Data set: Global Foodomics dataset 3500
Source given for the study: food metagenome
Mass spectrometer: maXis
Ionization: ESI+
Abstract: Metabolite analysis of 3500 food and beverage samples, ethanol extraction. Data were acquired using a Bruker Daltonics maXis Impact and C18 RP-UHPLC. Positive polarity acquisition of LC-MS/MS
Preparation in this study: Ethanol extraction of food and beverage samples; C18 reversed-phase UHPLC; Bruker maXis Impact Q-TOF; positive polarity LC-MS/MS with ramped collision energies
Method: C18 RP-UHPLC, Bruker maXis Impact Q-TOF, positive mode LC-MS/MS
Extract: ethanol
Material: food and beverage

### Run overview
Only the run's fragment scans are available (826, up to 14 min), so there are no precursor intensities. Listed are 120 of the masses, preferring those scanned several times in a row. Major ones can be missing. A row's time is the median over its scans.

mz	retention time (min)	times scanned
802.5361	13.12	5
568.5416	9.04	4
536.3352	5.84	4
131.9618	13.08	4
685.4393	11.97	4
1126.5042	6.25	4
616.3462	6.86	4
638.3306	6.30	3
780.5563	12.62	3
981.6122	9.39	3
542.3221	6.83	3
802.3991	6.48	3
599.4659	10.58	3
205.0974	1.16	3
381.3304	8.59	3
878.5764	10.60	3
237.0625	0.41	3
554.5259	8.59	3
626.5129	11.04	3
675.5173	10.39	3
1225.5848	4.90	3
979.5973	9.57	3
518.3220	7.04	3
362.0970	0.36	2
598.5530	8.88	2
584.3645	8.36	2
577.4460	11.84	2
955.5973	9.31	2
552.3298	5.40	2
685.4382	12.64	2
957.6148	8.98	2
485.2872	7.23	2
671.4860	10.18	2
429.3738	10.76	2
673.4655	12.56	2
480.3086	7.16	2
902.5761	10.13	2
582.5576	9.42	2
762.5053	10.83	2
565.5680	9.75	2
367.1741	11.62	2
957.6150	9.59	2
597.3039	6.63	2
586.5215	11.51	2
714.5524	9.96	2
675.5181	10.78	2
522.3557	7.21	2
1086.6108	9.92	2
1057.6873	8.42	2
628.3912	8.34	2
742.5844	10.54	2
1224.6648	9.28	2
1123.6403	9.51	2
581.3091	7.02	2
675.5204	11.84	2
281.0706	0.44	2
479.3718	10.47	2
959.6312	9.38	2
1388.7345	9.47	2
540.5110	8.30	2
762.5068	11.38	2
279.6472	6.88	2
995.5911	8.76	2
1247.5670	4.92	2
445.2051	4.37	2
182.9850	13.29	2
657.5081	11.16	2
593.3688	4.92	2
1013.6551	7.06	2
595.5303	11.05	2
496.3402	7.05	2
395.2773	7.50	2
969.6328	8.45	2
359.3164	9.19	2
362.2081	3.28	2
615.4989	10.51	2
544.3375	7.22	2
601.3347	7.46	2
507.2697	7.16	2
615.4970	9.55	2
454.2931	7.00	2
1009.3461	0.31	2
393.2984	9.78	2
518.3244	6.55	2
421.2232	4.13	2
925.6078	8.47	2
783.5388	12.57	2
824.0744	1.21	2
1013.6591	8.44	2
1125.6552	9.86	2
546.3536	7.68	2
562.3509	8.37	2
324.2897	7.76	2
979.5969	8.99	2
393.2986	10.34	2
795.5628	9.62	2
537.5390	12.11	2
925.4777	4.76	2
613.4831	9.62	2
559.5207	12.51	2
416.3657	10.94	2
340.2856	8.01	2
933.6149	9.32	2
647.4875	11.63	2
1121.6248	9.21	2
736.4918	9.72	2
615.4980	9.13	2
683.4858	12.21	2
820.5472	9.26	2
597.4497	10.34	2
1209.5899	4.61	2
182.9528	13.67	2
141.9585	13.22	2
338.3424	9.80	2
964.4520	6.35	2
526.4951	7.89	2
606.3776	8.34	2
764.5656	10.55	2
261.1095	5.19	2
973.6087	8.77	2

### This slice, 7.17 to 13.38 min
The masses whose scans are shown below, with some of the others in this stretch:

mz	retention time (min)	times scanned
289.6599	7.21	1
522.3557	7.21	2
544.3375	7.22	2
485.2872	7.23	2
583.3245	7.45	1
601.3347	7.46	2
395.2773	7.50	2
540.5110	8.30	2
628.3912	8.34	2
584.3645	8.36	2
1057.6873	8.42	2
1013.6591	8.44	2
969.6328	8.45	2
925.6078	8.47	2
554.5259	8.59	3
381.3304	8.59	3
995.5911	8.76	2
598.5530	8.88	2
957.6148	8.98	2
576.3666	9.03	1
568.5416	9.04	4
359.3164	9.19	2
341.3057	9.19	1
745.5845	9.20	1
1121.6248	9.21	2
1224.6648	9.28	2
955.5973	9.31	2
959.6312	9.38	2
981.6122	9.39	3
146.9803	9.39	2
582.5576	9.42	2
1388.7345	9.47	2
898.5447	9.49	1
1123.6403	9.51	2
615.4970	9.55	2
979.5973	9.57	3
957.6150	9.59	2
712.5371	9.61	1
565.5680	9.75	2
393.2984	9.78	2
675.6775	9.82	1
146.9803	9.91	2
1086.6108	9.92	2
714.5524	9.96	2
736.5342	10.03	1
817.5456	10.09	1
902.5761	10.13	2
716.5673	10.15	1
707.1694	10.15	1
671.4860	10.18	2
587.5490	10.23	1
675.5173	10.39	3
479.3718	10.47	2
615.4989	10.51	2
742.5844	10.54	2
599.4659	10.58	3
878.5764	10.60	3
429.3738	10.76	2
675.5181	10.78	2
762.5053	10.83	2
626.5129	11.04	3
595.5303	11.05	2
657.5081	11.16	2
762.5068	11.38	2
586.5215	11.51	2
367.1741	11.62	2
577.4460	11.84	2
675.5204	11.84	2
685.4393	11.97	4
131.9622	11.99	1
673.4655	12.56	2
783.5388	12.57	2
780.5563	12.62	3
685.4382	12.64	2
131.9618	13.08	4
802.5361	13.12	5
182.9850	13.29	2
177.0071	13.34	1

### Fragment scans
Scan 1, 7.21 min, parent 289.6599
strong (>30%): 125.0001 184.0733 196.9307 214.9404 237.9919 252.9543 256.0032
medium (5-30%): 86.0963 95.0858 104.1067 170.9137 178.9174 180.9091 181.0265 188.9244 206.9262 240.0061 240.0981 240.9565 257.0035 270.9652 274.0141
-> Low-mass fragments fit 86.0963 C5H12N+. No formula scored well. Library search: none.

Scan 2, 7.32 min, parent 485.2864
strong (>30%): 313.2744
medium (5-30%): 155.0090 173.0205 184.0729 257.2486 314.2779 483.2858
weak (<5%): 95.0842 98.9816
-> Likely the lipid LPG 16:0 (C22H45O9P, [M+H]+). Confidence 0.78.
Fragment ions:
- m/z 173.0205 C3H10O6P+
- m/z 257.2486 C16H33O2+
- m/z 313.2744 C19H37O3+

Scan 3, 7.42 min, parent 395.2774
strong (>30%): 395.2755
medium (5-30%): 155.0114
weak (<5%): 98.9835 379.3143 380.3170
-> Tentative composition C21H40NaO5+. This ion alone may not settle the call.

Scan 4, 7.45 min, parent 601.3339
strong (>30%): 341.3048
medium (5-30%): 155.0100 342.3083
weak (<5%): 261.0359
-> Likely the lipid LPI 18:0 (C27H53O12P, [M+H]+). Confidence 0.78.
Fragment ions:
- m/z 155.0100 C3H8O5P+
- m/z 341.3048 C21H41O3+

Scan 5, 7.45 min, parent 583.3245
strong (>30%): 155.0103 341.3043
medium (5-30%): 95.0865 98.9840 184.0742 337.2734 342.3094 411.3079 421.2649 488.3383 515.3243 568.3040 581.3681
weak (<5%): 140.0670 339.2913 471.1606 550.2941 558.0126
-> Comes out with scan 4, and together they fit one molecule, C27H53O12P, as [M+H]+ there and [M+H-H2O]+ here. Likely the lipid LPI 18:0 (C27H53O12P, [M+H-H2O]+). Confidence 0.72.
Fragment ions:
- m/z 95.0865 C7H11+
- m/z 98.9840 H4O4P+
- m/z 155.0103 C3H8O5P+
- m/z 337.2734 C21H37O3+
- m/z 341.3043 C21H41O3+

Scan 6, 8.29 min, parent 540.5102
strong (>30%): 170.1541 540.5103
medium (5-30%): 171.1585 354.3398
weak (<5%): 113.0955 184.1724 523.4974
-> Tentative composition C32H66N3O3+. Confidence 0.61.
Fragment ions:
- m/z 113.0955 C7H13O+
- m/z 170.1541 C10H20NO+
- m/z 540.5103 precursor

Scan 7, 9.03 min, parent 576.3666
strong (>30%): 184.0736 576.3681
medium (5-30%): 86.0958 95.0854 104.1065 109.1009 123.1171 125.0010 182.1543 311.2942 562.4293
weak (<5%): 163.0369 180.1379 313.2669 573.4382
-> Ion C29H55NO8P+, likely [M+H]+ of C29H54NO8P; structure open. Confidence 0.82. Class: Glycerophospholipids.
Ranked candidates for C29H54NO8P [M+H]+:
- CCCCCc1cc(C)c(CCCCCCCCCCC(=O)OC(CO)COP(=O)([O-])OCC[N+](C)(C)C)o1 (in silico): 6%
- CCCCCc1cc(C)c(CCCCCCCCCCC(=O)OCC(O)COP(=O)([O-])OCC[N+](C)(C)C)o1 (in silico): 5%
- none of these: 89%
Fragment ions:
- m/z 86.0958 C5H12N+
- m/z 95.0854 C7H11+
- m/z 104.1065 C5H14NO+
- m/z 109.1009 C8H13+
- m/z 123.1171 C9H15+
- m/z 180.1379 C11H18NO+
- m/z 182.1543 C11H20NO+
- m/z 184.0736 C5H15NO4P+
- m/z 311.2942 C20H39O2+
- m/z 576.3681 precursor

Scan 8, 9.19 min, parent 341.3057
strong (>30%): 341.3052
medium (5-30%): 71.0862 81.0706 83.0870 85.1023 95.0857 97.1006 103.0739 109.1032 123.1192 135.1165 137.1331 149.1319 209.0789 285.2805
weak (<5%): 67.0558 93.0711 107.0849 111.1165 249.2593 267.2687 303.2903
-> Composition C21H41O3+; not identified further. This ion alone may not settle the call.

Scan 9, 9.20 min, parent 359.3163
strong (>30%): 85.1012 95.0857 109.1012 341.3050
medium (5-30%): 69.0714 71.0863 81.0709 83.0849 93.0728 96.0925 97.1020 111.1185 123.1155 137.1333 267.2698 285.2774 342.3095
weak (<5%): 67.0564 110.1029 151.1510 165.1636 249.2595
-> Likely the lipid MG 18:0 (C21H42O4, [M+H]+). Confidence 0.77.
Fragment ions:
- m/z 71.0863 C5H11+
- m/z 81.0709 C6H9+
- m/z 83.0849 C6H11+
- m/z 85.1012 C6H13+
- m/z 95.0857 C7H11+
- m/z 97.1020 C7H13+
- m/z 109.1012 C8H13+
- m/z 137.1333 C10H17+
- m/z 165.1636 C12H21+
- m/z 341.3050 C21H41O3+

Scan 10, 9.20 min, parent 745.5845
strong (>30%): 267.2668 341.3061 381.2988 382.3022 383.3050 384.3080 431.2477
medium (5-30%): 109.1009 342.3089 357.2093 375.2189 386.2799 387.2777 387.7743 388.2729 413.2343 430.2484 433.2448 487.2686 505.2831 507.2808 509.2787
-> Low-mass fragments fit 109.1009 C8H13+. No formula scored well. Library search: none.

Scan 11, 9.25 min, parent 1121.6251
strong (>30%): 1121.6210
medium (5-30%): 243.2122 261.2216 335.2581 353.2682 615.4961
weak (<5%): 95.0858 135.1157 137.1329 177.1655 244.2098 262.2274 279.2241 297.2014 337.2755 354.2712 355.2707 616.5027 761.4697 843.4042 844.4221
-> Low-mass fragments fit 137.1329 C10H17+, 95.0858 C7H11+. No formula scored well. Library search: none.

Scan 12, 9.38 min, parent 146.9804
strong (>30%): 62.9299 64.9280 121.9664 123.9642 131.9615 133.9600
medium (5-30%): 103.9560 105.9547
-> Reads as inorganic or metal-containing ion. Confidence 0.80.

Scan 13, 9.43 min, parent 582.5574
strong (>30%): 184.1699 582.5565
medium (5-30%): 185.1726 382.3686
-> Tentative formulas, best first: C35H72N3O3+ 0.28. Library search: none.

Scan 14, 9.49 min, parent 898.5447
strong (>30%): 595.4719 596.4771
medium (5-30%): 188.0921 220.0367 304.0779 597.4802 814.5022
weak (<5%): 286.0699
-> Likely the lipid PI 38:7 (C47H77O13P, [M+NH4]+). Confidence 0.81.
Fragment ions:
- m/z 188.0921 C8H14NO4+
- m/z 220.0367 C7H11NO5P+
- m/z 814.5022 C46H73NO9P+

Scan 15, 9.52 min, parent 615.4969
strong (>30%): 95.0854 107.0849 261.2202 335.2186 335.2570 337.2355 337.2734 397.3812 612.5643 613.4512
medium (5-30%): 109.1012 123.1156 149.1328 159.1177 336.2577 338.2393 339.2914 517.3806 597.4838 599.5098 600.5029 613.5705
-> Tentative composition C39H67O5+. This scan alone may not settle the call.

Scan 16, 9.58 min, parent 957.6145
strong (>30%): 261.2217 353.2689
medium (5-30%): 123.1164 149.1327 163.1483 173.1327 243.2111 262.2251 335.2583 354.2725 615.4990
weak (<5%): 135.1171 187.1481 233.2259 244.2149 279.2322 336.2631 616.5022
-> Low-mass fragments fit 173.1327 C13H17+, 163.1483 C12H19+, 149.1327 C11H17+, 123.1164 C9H15+. No formula scored well. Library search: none.

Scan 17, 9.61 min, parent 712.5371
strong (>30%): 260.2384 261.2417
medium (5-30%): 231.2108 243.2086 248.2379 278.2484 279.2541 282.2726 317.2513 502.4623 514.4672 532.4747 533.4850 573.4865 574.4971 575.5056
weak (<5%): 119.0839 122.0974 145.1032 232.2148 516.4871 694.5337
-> A weak lead: HexCer 34:3;O3, C40H73NO9, [M+H]+. Confidence 0.57.
Fragment ions:
- m/z 122.0974 C8H12N+
- m/z 231.2108 C17H27+
- m/z 248.2379 C17H30N+
- m/z 260.2384 C18H30N+
- m/z 278.2484 C18H32NO+
- m/z 502.4623 C33H60NO2+
- m/z 532.4747 C34H62NO3+
- m/z 573.4865 C37H65O4+
- m/z 575.5056 C37H67O4+

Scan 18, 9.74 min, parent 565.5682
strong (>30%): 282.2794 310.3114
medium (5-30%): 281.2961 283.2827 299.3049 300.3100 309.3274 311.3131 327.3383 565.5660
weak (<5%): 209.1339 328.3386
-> [M+H]+ of C36H72N2O2; a weak lead is N-[2-(hexadecanoylamino)ethyl]octadecanamide, CCCCCCCCCCCCCCCCCC(=O)NCCNC(=O)CCCCCCCCCCCCCCC or something close to it. Confidence 0.52.
Ranked candidates for C36H72N2O2 [M+H]+:
- N-[2-(hexadecanoylamino)ethyl]octadecanamide, CCCCCCCCCCCCCCCCCC(=O)NCCNC(=O)CCCCCCCCCCCCCCC: 42%
- none of these: 58%
Fragment ions:
- m/z 281.2961 C18H37N2+
- m/z 282.2794 C18H36NO+
- m/z 299.3049 C18H39N2O+
- m/z 309.3274 C20H41N2+
- m/z 310.3114 C20H40NO+
- m/z 327.3383 C20H43N2O+
- m/z 565.5660 precursor

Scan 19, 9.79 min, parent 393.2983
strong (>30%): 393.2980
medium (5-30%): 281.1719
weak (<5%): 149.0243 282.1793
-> Ion C22H42NaO4+, likely [M+Na]+ of C22H42O4; structure open. Confidence 0.88.
Ranked candidates for C22H42O4 [M+Na]+:
- Di(2-ethylhexyl) adipate, CCCCC(CC)COC(=O)CCCCC(=O)OCC(CC)CCCC: 44%
- Dioctyl adipate, CCCCCCCCOC(=O)CCCCC(=O)OCCCCCCCC: 16%
- bis(6-methylheptyl) hexanedioate, CC(C)CCCCCOC(=O)CCCCC(=O)OCCCCCC(C)C: 3%
- none of these: 37%
Fragment ions:
- m/z 281.1719 C14H26NaO4+
- m/z 393.2980 precursor

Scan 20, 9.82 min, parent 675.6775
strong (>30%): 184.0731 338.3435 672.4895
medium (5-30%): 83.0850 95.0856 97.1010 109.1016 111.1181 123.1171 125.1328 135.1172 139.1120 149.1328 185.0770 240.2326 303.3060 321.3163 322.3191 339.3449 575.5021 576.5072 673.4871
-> The ion at 338.3435 would be the monomer if this is a proton-bound dimer. Low-mass fragments fit 149.1328 C11H17+, 139.1120 C9H15O+, 135.1172 C10H15+, 125.1328 C9H17+, 123.1171 C9H15+, 109.1016 C8H13+, 97.1010 C7H13+, 95.0856 C7H11+. No formula scored well. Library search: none.

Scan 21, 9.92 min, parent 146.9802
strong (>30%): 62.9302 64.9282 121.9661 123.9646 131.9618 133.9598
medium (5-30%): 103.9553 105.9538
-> Reads as inorganic or metal-containing ion. Confidence 0.80.

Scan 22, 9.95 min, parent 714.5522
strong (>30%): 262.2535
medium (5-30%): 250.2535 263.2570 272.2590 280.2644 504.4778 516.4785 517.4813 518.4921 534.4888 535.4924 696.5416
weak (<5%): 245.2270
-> A weak lead: HexCer 34:2;O3, C40H75NO9, [M+H]+. Confidence 0.53.
Fragment ions:
- m/z 245.2270 C18H29+
- m/z 250.2535 C17H32N+
- m/z 262.2535 C18H32N+
- m/z 272.2590 C16H34NO2+
- m/z 280.2644 C18H34NO+
- m/z 504.4778 C33H62NO2+
- m/z 516.4785 C34H62NO2+
- m/z 518.4921 C34H64NO2+
- m/z 534.4888 C34H64NO3+
- m/z 696.5416 C40H74NO8+

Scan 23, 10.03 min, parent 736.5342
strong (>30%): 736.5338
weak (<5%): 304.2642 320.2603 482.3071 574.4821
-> Comes out with scan 22, and together they fit one molecule, C40H75NO9, as [M+H]+ there and [M+Na]+ here. The ion is then C40H75NNaO9+.

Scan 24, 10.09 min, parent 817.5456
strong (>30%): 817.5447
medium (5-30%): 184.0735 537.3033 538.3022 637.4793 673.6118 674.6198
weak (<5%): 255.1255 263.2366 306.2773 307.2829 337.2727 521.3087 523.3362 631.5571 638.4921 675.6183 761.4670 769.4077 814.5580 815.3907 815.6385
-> Tentative composition C44H79N2NaO8P+. This ion alone may not settle the call.

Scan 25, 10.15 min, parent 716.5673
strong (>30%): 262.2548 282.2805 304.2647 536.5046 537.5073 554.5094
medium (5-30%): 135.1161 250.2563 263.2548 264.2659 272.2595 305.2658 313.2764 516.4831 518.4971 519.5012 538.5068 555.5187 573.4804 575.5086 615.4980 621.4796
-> Composition C40H78NO9+; not identified further. This scan alone may not settle the call.

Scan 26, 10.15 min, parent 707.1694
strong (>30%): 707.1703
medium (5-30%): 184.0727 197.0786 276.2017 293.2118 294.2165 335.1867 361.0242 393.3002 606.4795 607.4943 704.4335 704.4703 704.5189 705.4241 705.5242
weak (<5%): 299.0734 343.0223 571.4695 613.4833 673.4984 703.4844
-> Reads as siloxane background ion. This scan alone may not settle the call. Confidence 0.93.

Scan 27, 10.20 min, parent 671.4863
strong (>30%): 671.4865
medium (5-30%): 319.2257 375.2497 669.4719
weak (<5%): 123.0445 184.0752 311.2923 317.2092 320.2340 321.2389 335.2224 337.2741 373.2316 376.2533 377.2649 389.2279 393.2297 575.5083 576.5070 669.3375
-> Tentative composition C39H68NaO7+. This scan alone may not settle the call.

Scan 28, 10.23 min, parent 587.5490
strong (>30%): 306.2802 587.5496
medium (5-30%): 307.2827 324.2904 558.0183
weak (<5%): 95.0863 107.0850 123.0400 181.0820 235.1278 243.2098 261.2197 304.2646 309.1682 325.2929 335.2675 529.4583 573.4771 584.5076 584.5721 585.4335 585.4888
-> [M+Na]+ of C36H72N2O2; a weak lead is N-[2-(hexadecanoylamino)ethyl]octadecanamide, CCCCCCCCCCCCCCCCCC(=O)NCCNC(=O)CCCCCCCCCCCCCCC or something close to it. This ion alone may not settle the call. Confidence 0.68.
Fragment ions:
- m/z 95.0863 C7H11+
- m/z 107.0850 C8H11+
- m/z 261.2197 C16H30NaO+
- m/z 304.2646 C20H34NO+
- m/z 306.2802 C20H36NO+
- m/z 324.2904 C20H38NO2+
- m/z 335.2675 C18H36N2NaO2+
- m/z 587.5496 precursor

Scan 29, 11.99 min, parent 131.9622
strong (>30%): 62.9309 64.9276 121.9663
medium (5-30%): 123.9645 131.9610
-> Reads as inorganic or metal-containing ion. Confidence 0.80.

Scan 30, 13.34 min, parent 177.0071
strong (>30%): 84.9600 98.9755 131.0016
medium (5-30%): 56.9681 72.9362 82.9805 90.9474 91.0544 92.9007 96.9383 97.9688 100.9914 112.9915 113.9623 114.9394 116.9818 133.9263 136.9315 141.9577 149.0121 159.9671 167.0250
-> Reads as calcium adduct ion (CaC4H9O5+). Confidence 0.95.

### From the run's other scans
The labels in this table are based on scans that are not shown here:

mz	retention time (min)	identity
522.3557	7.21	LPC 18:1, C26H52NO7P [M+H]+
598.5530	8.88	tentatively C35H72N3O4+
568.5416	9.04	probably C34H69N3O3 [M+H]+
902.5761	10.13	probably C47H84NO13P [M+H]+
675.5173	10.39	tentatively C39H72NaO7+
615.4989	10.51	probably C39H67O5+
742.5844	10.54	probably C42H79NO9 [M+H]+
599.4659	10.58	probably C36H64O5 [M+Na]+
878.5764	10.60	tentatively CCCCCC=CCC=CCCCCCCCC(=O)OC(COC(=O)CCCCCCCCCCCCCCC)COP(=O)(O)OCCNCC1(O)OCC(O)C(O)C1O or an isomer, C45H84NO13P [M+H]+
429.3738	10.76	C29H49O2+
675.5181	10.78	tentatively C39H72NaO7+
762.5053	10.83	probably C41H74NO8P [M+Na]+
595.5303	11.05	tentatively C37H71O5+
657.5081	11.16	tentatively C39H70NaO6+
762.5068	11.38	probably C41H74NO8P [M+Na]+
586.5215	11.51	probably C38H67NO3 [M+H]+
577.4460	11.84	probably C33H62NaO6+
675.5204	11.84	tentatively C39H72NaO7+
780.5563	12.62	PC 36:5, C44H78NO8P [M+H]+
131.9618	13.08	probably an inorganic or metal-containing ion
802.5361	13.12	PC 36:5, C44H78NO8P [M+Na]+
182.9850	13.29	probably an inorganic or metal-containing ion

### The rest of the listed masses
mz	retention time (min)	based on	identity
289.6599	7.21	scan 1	unlabelled
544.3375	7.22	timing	probably [M+Na]+ of the molecule that gives 522.3557 (LPC 18:1)
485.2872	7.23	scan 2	likely LPG 16:0, C22H45O9P [M+H]+
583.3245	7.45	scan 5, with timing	probably [M+H-H2O]+ of the molecule that gives 601.3347 (likely LPI 18:0)
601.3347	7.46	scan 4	likely LPI 18:0, C27H53O12P [M+H]+
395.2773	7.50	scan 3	tentatively C21H40NaO5+
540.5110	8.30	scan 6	tentatively C32H66N3O3+
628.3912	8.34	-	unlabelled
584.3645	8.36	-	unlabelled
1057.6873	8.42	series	likely an ethoxylated polymer, one of a series with steps of C2H4O
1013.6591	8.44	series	likely an ethoxylated polymer, one of a series with steps of C2H4O
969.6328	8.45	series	likely an ethoxylated polymer, one of a series with steps of C2H4O
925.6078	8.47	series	likely an ethoxylated polymer, one of a series with steps of C2H4O
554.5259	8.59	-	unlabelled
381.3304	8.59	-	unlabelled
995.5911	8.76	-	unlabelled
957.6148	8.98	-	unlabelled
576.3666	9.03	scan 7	probably C29H54NO8P [M+H]+
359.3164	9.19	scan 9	likely MG 18:0, C21H42O4 [M+H]+
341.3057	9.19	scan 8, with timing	probably [M+H-H2O]+ of the molecule that gives 359.3164 (likely MG 18:0)
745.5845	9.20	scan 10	unlabelled
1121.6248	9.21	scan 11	unlabelled
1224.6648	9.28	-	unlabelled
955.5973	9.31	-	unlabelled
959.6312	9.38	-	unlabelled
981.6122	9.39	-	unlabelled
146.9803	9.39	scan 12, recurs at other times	probably an inorganic or metal-containing ion (perhaps background, or a peak's tail)
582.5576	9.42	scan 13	unlabelled
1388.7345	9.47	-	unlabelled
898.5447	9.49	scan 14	likely PI 38:7, C47H77O13P [M+NH4]+
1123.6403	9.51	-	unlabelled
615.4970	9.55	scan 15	tentatively C39H67O5+
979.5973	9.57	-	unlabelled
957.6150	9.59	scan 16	unlabelled
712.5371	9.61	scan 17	tentatively HexCer 34:3;O3, C40H73NO9 [M+H]+
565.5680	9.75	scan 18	tentatively N-[2-(hexadecanoylamino)ethyl]octadecanamide or an isomer, C36H72N2O2 [M+H]+, usually a lab contaminant
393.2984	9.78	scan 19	probably C22H42O4 [M+Na]+
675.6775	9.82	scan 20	unlabelled
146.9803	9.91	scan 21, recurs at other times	probably an inorganic or metal-containing ion (perhaps background, or a peak's tail)
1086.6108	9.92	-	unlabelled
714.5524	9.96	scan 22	tentatively HexCer 34:2;O3, C40H75NO9 [M+H]+
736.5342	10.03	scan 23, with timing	probably [M+Na]+ of the molecule that gives 714.5524 (tentatively HexCer 34:2;O3)
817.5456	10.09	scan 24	tentatively C44H79N2NaO8P+
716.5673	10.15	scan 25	probably C40H78NO9+
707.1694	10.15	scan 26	probably a siloxane background ion
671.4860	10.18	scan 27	tentatively C39H68NaO7+
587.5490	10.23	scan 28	tentatively N-[2-(hexadecanoylamino)ethyl]octadecanamide or an isomer, C36H72N2O2 [M+Na]+, usually a lab contaminant
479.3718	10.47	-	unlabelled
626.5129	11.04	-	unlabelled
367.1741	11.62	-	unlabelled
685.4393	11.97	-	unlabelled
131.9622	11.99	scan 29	probably an inorganic or metal-containing ion
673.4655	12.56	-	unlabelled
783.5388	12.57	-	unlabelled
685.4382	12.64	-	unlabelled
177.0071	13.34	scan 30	probably a calcium adduct ion

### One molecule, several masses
- At 7.21 min, 2 masses probably come from one molecule, LPC 18:1 (C26H52NO7P): 522.3557 [M+H]+ and 544.3375 [M+Na]+.
- At 7.46 min, 2 masses probably come from one molecule, likely LPI 18:0 (C27H53O12P): 601.3347 [M+H]+ and 583.3245 [M+H-H2O]+.
- At 9.19 min, 2 masses probably come from one molecule, likely MG 18:0 (C21H42O4): 359.3164 [M+H]+ and 341.3057 [M+H-H2O]+.
- At 9.96 min, 2 masses probably come from one molecule, tentatively HexCer 34:2;O3 (C40H75NO9): 714.5524 [M+H]+ and 736.5342 [M+Na]+.